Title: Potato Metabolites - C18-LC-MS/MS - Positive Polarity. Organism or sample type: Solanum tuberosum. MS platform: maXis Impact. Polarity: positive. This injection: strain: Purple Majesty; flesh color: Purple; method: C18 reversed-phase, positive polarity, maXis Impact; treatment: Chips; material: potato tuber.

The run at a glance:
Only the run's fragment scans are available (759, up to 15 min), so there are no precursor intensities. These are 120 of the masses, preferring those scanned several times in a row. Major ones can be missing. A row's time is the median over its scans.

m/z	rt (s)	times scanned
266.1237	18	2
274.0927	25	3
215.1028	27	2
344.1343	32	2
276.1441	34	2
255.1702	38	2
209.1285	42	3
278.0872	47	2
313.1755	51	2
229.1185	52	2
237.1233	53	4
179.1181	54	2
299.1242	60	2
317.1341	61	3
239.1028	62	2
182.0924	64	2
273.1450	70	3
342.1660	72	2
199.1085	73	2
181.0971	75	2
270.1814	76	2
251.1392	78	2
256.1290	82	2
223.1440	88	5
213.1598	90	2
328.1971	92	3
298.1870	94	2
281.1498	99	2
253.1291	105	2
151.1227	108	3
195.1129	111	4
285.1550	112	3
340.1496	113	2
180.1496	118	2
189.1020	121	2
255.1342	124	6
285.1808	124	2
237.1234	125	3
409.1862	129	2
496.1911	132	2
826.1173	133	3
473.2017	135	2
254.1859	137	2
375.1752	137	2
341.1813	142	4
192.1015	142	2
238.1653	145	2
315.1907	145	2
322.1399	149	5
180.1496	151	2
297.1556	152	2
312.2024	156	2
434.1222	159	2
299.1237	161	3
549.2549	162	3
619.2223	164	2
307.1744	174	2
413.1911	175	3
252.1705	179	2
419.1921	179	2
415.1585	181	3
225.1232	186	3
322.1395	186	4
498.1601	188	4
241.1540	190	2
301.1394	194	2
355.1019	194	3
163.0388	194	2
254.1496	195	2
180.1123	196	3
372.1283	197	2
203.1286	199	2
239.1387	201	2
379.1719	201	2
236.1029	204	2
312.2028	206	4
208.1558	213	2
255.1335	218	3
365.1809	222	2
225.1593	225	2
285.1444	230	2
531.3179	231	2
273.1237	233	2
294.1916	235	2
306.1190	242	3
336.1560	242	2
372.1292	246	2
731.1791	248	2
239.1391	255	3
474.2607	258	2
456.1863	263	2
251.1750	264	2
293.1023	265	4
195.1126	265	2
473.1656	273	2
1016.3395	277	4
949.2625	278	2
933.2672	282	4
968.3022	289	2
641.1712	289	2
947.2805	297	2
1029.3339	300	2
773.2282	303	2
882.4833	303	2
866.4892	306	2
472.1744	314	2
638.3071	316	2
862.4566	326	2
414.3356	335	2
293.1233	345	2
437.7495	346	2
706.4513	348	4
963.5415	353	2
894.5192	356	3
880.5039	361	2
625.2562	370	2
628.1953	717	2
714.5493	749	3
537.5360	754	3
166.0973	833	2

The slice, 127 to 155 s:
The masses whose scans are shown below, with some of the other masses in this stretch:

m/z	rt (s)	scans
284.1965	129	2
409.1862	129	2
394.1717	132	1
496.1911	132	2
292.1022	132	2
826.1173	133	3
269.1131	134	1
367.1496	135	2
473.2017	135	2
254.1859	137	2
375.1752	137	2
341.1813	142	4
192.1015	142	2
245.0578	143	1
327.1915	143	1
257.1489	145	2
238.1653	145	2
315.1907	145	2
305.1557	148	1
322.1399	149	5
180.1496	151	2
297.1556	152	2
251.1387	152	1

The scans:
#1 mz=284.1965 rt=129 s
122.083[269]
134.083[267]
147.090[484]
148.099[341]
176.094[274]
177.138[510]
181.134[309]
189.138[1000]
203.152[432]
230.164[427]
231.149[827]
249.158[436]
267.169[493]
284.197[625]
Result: C14H26N3O3+; most likely C14H25N3O3 as [M+H]+. No structure assigned. (p = 0.84).
Peak assignments: 122.083 = C7H10N2+•; 134.083 = C8H10N2+•; 148.099 = C9H12N2+•; 177.138 = C11H17N2+; 181.134 = C10H17N2O+; 189.138 = C12H17N2+; 230.164 = C14H20N3+ (3 H2O lost); 231.149 = C14H19N2O+ (2 H2O + NH3 lost); 249.158 = C14H21N2O2+ (H2O + NH3 lost); 267.169 = C14H23N2O3+ (NH3 lost); 284.197 = C14H26N3O3+ precursor

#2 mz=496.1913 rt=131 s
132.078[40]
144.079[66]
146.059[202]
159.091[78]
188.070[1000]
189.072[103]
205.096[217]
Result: C22H30N3O10+; most likely C22H29N3O10 as [M+H]+. No structure assigned. (p = 0.86).
Peak assignments: 146.059 = C9H8NO+; 159.091 = C10H11N2+; 188.070 = C11H10NO2+; 205.096 = C11H13N2O2+

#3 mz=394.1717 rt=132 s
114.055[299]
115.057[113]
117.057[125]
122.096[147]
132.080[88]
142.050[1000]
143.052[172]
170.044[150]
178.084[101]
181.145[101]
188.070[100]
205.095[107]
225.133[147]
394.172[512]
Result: By mass alone: 142.050 C6H8NO3+, 122.096 C8H12N+, 114.055 C5H8NO2+.

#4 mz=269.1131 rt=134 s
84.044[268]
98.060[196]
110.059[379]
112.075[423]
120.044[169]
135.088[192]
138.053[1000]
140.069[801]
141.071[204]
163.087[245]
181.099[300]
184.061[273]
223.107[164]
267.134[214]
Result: C12H17N2O5+; most likely C12H16N2O5 as [M+H]+. No structure assigned. (p = 0.84).
Peak assignments: 84.044 = C4H6NO+; 98.060 = C5H8NO+; 110.059 = C6H8NO+; 112.075 = C6H10NO+; 120.044 = C7H6NO+; 140.069 = C7H10NO2+; 163.087 = C9H11N2O+; 184.061 = C8H10NO4+ (C4H7NO lost); 223.107 = C11H15N2O3+ (CH2O2 lost)

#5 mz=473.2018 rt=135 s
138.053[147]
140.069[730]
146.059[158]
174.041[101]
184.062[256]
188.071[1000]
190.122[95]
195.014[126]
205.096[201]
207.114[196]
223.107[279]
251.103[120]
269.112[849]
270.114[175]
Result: Best ion formula, uncertain: C22H33O11+. This spectrum alone may not be enough to confirm it. Some main peaks are unassigned, so the spectrum may be mixed.

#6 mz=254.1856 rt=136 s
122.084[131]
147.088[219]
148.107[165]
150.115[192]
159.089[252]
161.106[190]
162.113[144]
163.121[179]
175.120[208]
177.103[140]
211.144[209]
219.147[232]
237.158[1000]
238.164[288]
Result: Best ion formula, uncertain: C13H24N3O2+. (p = 0.60).
Peak assignments: 122.084 = C7H10N2+•; 150.115 = C9H14N2+•; 161.106 = C10H13N2+; 177.103 = C10H13N2O+; 211.144 = C11H19N2O2+ (C2H5N lost); 219.147 = C13H19N2O+ (H2O + NH3 lost); 237.158 = C13H21N2O2+ (NH3 lost)

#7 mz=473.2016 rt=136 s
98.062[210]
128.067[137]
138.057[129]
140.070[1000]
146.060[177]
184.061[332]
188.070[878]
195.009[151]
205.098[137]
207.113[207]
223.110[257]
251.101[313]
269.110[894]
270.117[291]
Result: Best ion formula, uncertain: C22H33O11+. This spectrum alone may not be enough to confirm it. Some main peaks are unassigned, so the spectrum may be mixed.

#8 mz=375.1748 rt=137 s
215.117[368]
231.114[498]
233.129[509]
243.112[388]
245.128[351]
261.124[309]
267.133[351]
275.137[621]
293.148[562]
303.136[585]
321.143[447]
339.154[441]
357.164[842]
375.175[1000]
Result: C16H27N2O8+; most likely C16H26N2O8 as [M+H]+. No structure assigned. This scan alone may not settle the call. (p = 0.91).
Peak assignments: 215.117 = C13H15N2O+; 231.114 = C13H15N2O2+; 233.129 = C13H17N2O2+; 243.112 = C14H15N2O2+; 245.128 = C14H17N2O2+; 261.124 = C14H17N2O3+; 267.133 = C13H19N2O4+; 275.137 = C15H19N2O3+; 293.148 = C15H21N2O4+; 303.136 = C16H19N2O4+; 321.143 = C16H21N2O5+ (3 H2O lost); 339.154 = C16H23N2O6+ (2 H2O lost); 357.164 = C16H25N2O7+ (H2O lost); 375.175 = C16H27N2O8+ precursor

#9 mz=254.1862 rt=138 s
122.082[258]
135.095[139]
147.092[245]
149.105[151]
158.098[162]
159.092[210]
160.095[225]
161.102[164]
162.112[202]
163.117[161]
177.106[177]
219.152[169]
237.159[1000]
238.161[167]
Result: Best ion formula, uncertain: C13H24N3O2+. Some main peaks are unassigned, so the spectrum may be mixed.

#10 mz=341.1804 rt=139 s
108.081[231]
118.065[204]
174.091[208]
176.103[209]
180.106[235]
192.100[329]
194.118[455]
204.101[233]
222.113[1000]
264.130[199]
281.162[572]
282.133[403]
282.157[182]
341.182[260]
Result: By mass alone: 118.065 C8H8N+, 108.081 C7H10N+.

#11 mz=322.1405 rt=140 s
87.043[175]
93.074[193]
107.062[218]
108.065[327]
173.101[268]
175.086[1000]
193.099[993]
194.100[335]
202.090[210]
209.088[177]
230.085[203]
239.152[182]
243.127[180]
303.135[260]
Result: The ion is C15H20N3O5+. This scan alone may not settle the call.

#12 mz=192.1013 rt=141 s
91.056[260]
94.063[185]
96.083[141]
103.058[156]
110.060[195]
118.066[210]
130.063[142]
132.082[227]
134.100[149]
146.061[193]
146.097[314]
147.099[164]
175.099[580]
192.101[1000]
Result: The ion is C11H14NO2+.

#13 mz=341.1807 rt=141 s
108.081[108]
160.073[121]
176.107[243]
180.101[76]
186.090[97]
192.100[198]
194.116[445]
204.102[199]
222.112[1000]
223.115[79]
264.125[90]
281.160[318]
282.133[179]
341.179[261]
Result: Mass differences fit C2H4O2 to 281.160. By mass alone: 108.081 C7H10N+. Tentative formulas, best first: C15H25N4O5+, score 0.39.

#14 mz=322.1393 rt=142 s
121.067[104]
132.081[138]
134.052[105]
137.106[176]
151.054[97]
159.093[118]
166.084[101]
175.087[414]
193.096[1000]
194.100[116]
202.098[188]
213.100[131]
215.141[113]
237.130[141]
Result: Best ion formula, uncertain: C15H20N3O5+. (p = 0.69).
Structure candidates for C15H19N3O5 [M+H]+, most likely first: Carboquone, COC(COC(N)=O)C1=C(N2CC2)C(=O)C(C)=C(N2CC2)C1=O, p=0.49; none of these, p=0.51
Peak assignments: 132.081 = C9H10N+; 137.106 = C8H13N2+; 151.054 = C12H7+; 175.087 = C10H11N2O+; 193.096 = C10H13N2O2+; 202.098 = C11H12N3O+; 213.100 = C10H15NO4+•; 215.141 = C13H17N3+•

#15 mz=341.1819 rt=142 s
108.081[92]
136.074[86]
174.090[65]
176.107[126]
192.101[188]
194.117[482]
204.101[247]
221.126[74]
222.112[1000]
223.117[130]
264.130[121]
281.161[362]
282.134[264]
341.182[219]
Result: Mass differences fit C2H4O2 to 281.161. Tentative formulas, best first: C15H25N4O5+, score 0.53. Top candidate: [M+H]+ of C15H24N4O5. If C15H25N4O5+: fragments: 282.134 C14H20NO5+, 281.161 C13H21N4O3+, 222.112 C12H16NO3+, 204.101 C12H14NO2+, 194.117 C11H16NO2+, 192.101 C11H14NO2+, 176.107 C11H14NO+, 174.090 C11H12NO+, 108.081 C7H10N+.

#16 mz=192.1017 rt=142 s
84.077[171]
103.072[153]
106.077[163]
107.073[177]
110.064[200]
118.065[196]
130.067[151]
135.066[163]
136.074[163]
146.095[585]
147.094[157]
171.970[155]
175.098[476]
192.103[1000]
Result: The ion is C11H14NO2+.

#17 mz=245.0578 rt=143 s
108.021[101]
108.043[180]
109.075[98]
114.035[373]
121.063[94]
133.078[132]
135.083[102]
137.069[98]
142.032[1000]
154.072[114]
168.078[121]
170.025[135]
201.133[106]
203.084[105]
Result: C9H13N2O4S+; most likely C9H12N2O4S as [M+H]+. No structure assigned. This scan alone may not settle the call. (p = 0.72).
Peak assignments: 108.021 = C6H4O2+•; 108.043 = C6H6NO+; 109.075 = C6H9N2+; 142.032 = C6H8NOS+; 168.078 = C9H12O3+•

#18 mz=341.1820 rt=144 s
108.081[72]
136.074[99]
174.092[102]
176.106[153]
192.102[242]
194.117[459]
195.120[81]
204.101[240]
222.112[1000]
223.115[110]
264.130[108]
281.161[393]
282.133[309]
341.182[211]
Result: Mass differences fit C2H4O2 to 281.161. Tentative formulas, best first: C15H25N4O5+, score 0.58. Top candidate: [M+H]+ of C15H24N4O5. If C15H25N4O5+: fragments: 282.133 C14H20NO5+, 281.161 C13H21N4O3+, 222.112 C12H16NO3+, 204.101 C12H14NO2+, 194.117 C11H16NO2+, 192.102 C11H14NO2+, 174.092 C11H12NO+, 108.081 C7H10N+.

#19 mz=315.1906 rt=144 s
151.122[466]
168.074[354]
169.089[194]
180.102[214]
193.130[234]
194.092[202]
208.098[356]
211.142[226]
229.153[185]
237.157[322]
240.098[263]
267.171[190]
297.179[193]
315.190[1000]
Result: Mass differences fit H2O to 297.179. Tentative formulas, best first: C15H27N2O5+, score 0.62. Top candidate: [M+H]+ of C15H26N2O5. If C15H27N2O5+: fragments: 297.179 C15H25N2O4+, 267.171 C14H23N2O3+, 229.153 C11H21N2O3+, 180.102 C10H14NO2+, 151.122 C9H15N2+.

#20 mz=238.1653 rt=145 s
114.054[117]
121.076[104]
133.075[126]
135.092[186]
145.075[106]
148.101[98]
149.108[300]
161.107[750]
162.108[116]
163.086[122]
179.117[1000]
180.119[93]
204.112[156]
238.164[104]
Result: Likely Argvalin, CC(C)c1ncc(CCCN=C(N)N)[nH]c1=O (C11H19N5O, [M+H]+). (p = 0.72).
Structure candidates for C11H19N5O [M+H]+, most likely first: Argvalin, CC(C)c1ncc(CCCN=C(N)N)[nH]c1=O, p=0.72; none of these, p=0.28
Peak assignments: 121.076 = C7H9N2+; 133.075 = C8H9N2+; 135.092 = C8H11N2+; 145.075 = C9H9N2+; 149.108 = C9H13N2+ (C2H7N3O lost); 161.107 = C10H13N2+ (CH7N3O lost); 163.086 = C9H11N2O+ (C2H9N3 lost); 179.117 = C10H15N2O+ (piece *CCCc1cnc(C(C)C)c(=O)[nH]1); 238.164 = C11H20N5O+ precursor

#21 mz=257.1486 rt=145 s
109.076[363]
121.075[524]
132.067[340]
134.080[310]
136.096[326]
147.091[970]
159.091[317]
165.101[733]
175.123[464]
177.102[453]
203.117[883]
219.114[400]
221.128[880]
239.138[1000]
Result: Best ion formula, uncertain: C12H21N2O4+. (p = 0.54).
Peak assignments: 109.076 = C6H9N2+; 121.075 = C7H9N2+; 132.067 = C5H10NO3+; 134.080 = C5H12NO3+; 136.096 = C5H14NO3+; 147.091 = C9H11N2+; 159.091 = C10H11N2+; 165.101 = C9H13N2O+ (C3H8O3 lost); 175.123 = C11H15N2+; 177.102 = C10H13N2O+; 203.117 = C12H15N2O+ (3 H2O lost); 221.128 = C12H17N2O2+ (2 H2O lost); 239.138 = C12H19N2O3+ (H2O lost)

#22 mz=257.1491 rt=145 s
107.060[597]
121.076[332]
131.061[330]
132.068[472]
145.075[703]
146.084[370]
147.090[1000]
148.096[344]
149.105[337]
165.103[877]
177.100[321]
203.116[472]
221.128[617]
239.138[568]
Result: Tentatively 4-[5-(3,4-dihydroxybutyl)pyrazin-2-yl]butane-1,2-diol, OCC(O)CCc1cnc(CCC(O)CO)cn1 or a related isomer (C12H20N2O4, [M+H]+). (p = 0.50).
Structure candidates for C12H20N2O4 [M+H]+, most likely first: 4-[5-(3,4-dihydroxybutyl)pyrazin-2-yl]butane-1,2-diol, OCC(O)CCc1cnc(CCC(O)CO)cn1, p=0.24; none of these, p=0.76
Peak assignments: 107.060 = C6H7N2+; 121.076 = C7H9N2+; 131.061 = C8H7N2+; 132.068 = C8H8N2+•; 145.075 = C9H9N2+; 146.084 = C9H10N2+•; 165.103 = C9H13N2O+ (C3H8O3 lost); 203.116 = C12H15N2O+ (3 H2O lost); 221.128 = C12H17N2O2+ (2 H2O lost); 239.138 = C12H19N2O3+ (H2O lost)

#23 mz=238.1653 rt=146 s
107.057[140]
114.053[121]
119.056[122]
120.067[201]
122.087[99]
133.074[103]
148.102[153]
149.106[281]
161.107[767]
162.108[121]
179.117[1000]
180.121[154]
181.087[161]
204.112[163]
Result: Likely Argvalin, CC(C)c1ncc(CCCN=C(N)N)[nH]c1=O (C11H19N5O, [M+H]+). (p = 0.72).
Structure candidates for C11H19N5O [M+H]+, most likely first: Argvalin, CC(C)c1ncc(CCCN=C(N)N)[nH]c1=O, p=0.72; none of these, p=0.28
Peak assignments: 120.067 = C7H8N2+•; 149.106 = C9H13N2+ (C2H7N3O lost); 161.107 = C10H13N2+ (CH7N3O lost); 179.117 = C10H15N2O+ (piece *CCCc1cnc(C(C)C)c(=O)[nH]1)

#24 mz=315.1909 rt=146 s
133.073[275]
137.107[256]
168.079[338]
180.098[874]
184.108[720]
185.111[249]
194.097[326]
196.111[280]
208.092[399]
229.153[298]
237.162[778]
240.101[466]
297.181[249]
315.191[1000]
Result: Mass differences fit H2O to 297.181.

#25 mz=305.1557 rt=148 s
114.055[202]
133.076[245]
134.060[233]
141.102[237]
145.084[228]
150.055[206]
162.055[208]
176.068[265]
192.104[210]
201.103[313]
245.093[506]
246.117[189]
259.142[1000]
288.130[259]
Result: Mass differences fit NH3 to 288.130.

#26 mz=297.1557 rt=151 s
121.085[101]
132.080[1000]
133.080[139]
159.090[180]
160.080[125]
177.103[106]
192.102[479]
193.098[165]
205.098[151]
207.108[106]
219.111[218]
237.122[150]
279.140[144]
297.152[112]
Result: By mass alone: 121.085 C5H13O3+. Tentative formulas, best first: C13H21N4O4+, score 0.13.

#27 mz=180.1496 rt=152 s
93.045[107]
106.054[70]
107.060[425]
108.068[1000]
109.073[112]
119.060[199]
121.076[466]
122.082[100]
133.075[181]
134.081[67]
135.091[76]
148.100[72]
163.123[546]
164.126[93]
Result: C10H18N3+; most likely C10H17N3 as [M+H]+. No structure assigned. (p = 0.85).
Peak assignments: 93.045 = C5H5N2+ (C5H13N lost); 107.060 = C6H7N2+ (C4H11N lost); 108.068 = C6H8N2+•; 121.076 = C7H9N2+ (C3H9N lost); 135.091 = C8H11N2+ (C2H7N lost); 163.123 = C10H15N2+ (NH3 lost)

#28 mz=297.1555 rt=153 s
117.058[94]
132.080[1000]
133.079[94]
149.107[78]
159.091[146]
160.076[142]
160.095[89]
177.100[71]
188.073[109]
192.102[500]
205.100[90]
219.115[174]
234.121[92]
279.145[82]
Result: Best ion formula, uncertain: C13H21N4O4+. (p = 0.58).
Structure candidates for C13H20N4O4 [M+H]+, most likely first: COC(=O)C(CCCNC(=N)N)n1c(C=O)ccc1CO (in silico), p=0.15; none of these, p=0.85
Peak assignments: 132.080 = C9H10N+; 149.107 = C9H13N2+; 159.091 = C10H11N2+; 160.076 = C10H10NO+; 192.102 = C11H14NO2+; 279.145 = C13H19N4O3+ (H2O lost)

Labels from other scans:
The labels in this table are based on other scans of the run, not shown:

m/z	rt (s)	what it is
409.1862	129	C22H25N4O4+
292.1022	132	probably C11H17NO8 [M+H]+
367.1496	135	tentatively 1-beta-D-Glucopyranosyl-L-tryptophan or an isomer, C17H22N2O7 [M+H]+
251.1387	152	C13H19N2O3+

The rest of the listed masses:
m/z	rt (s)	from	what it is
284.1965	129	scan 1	probably C14H25N3O3 [M+H]+
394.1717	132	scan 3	not assigned
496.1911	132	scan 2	probably C22H29N3O10 [M+H]+
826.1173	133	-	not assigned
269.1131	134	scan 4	probably C12H16N2O5 [M+H]+
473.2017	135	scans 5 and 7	tentatively C22H33O11+ (the spectrum may be mixed)
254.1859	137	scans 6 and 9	tentatively C13H24N3O2+
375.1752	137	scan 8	probably C16H26N2O8 [M+H]+
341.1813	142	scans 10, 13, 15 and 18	not assigned
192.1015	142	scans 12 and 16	probably C11H14NO2+
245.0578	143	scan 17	probably C9H12N2O4S [M+H]+
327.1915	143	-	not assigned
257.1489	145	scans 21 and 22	tentatively 4-[5-(3,4-dihydroxybutyl)pyrazin-2-yl]butane-1,2-diol or an isomer, C12H20N2O4 [M+H]+
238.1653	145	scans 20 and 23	likely Argvalin, C11H19N5O [M+H]+
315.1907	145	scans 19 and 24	not assigned
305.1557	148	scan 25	not assigned
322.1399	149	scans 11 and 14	probably C15H20N3O5+
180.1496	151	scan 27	probably C10H17N3 [M+H]+
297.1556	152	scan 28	tentatively C13H21N4O4+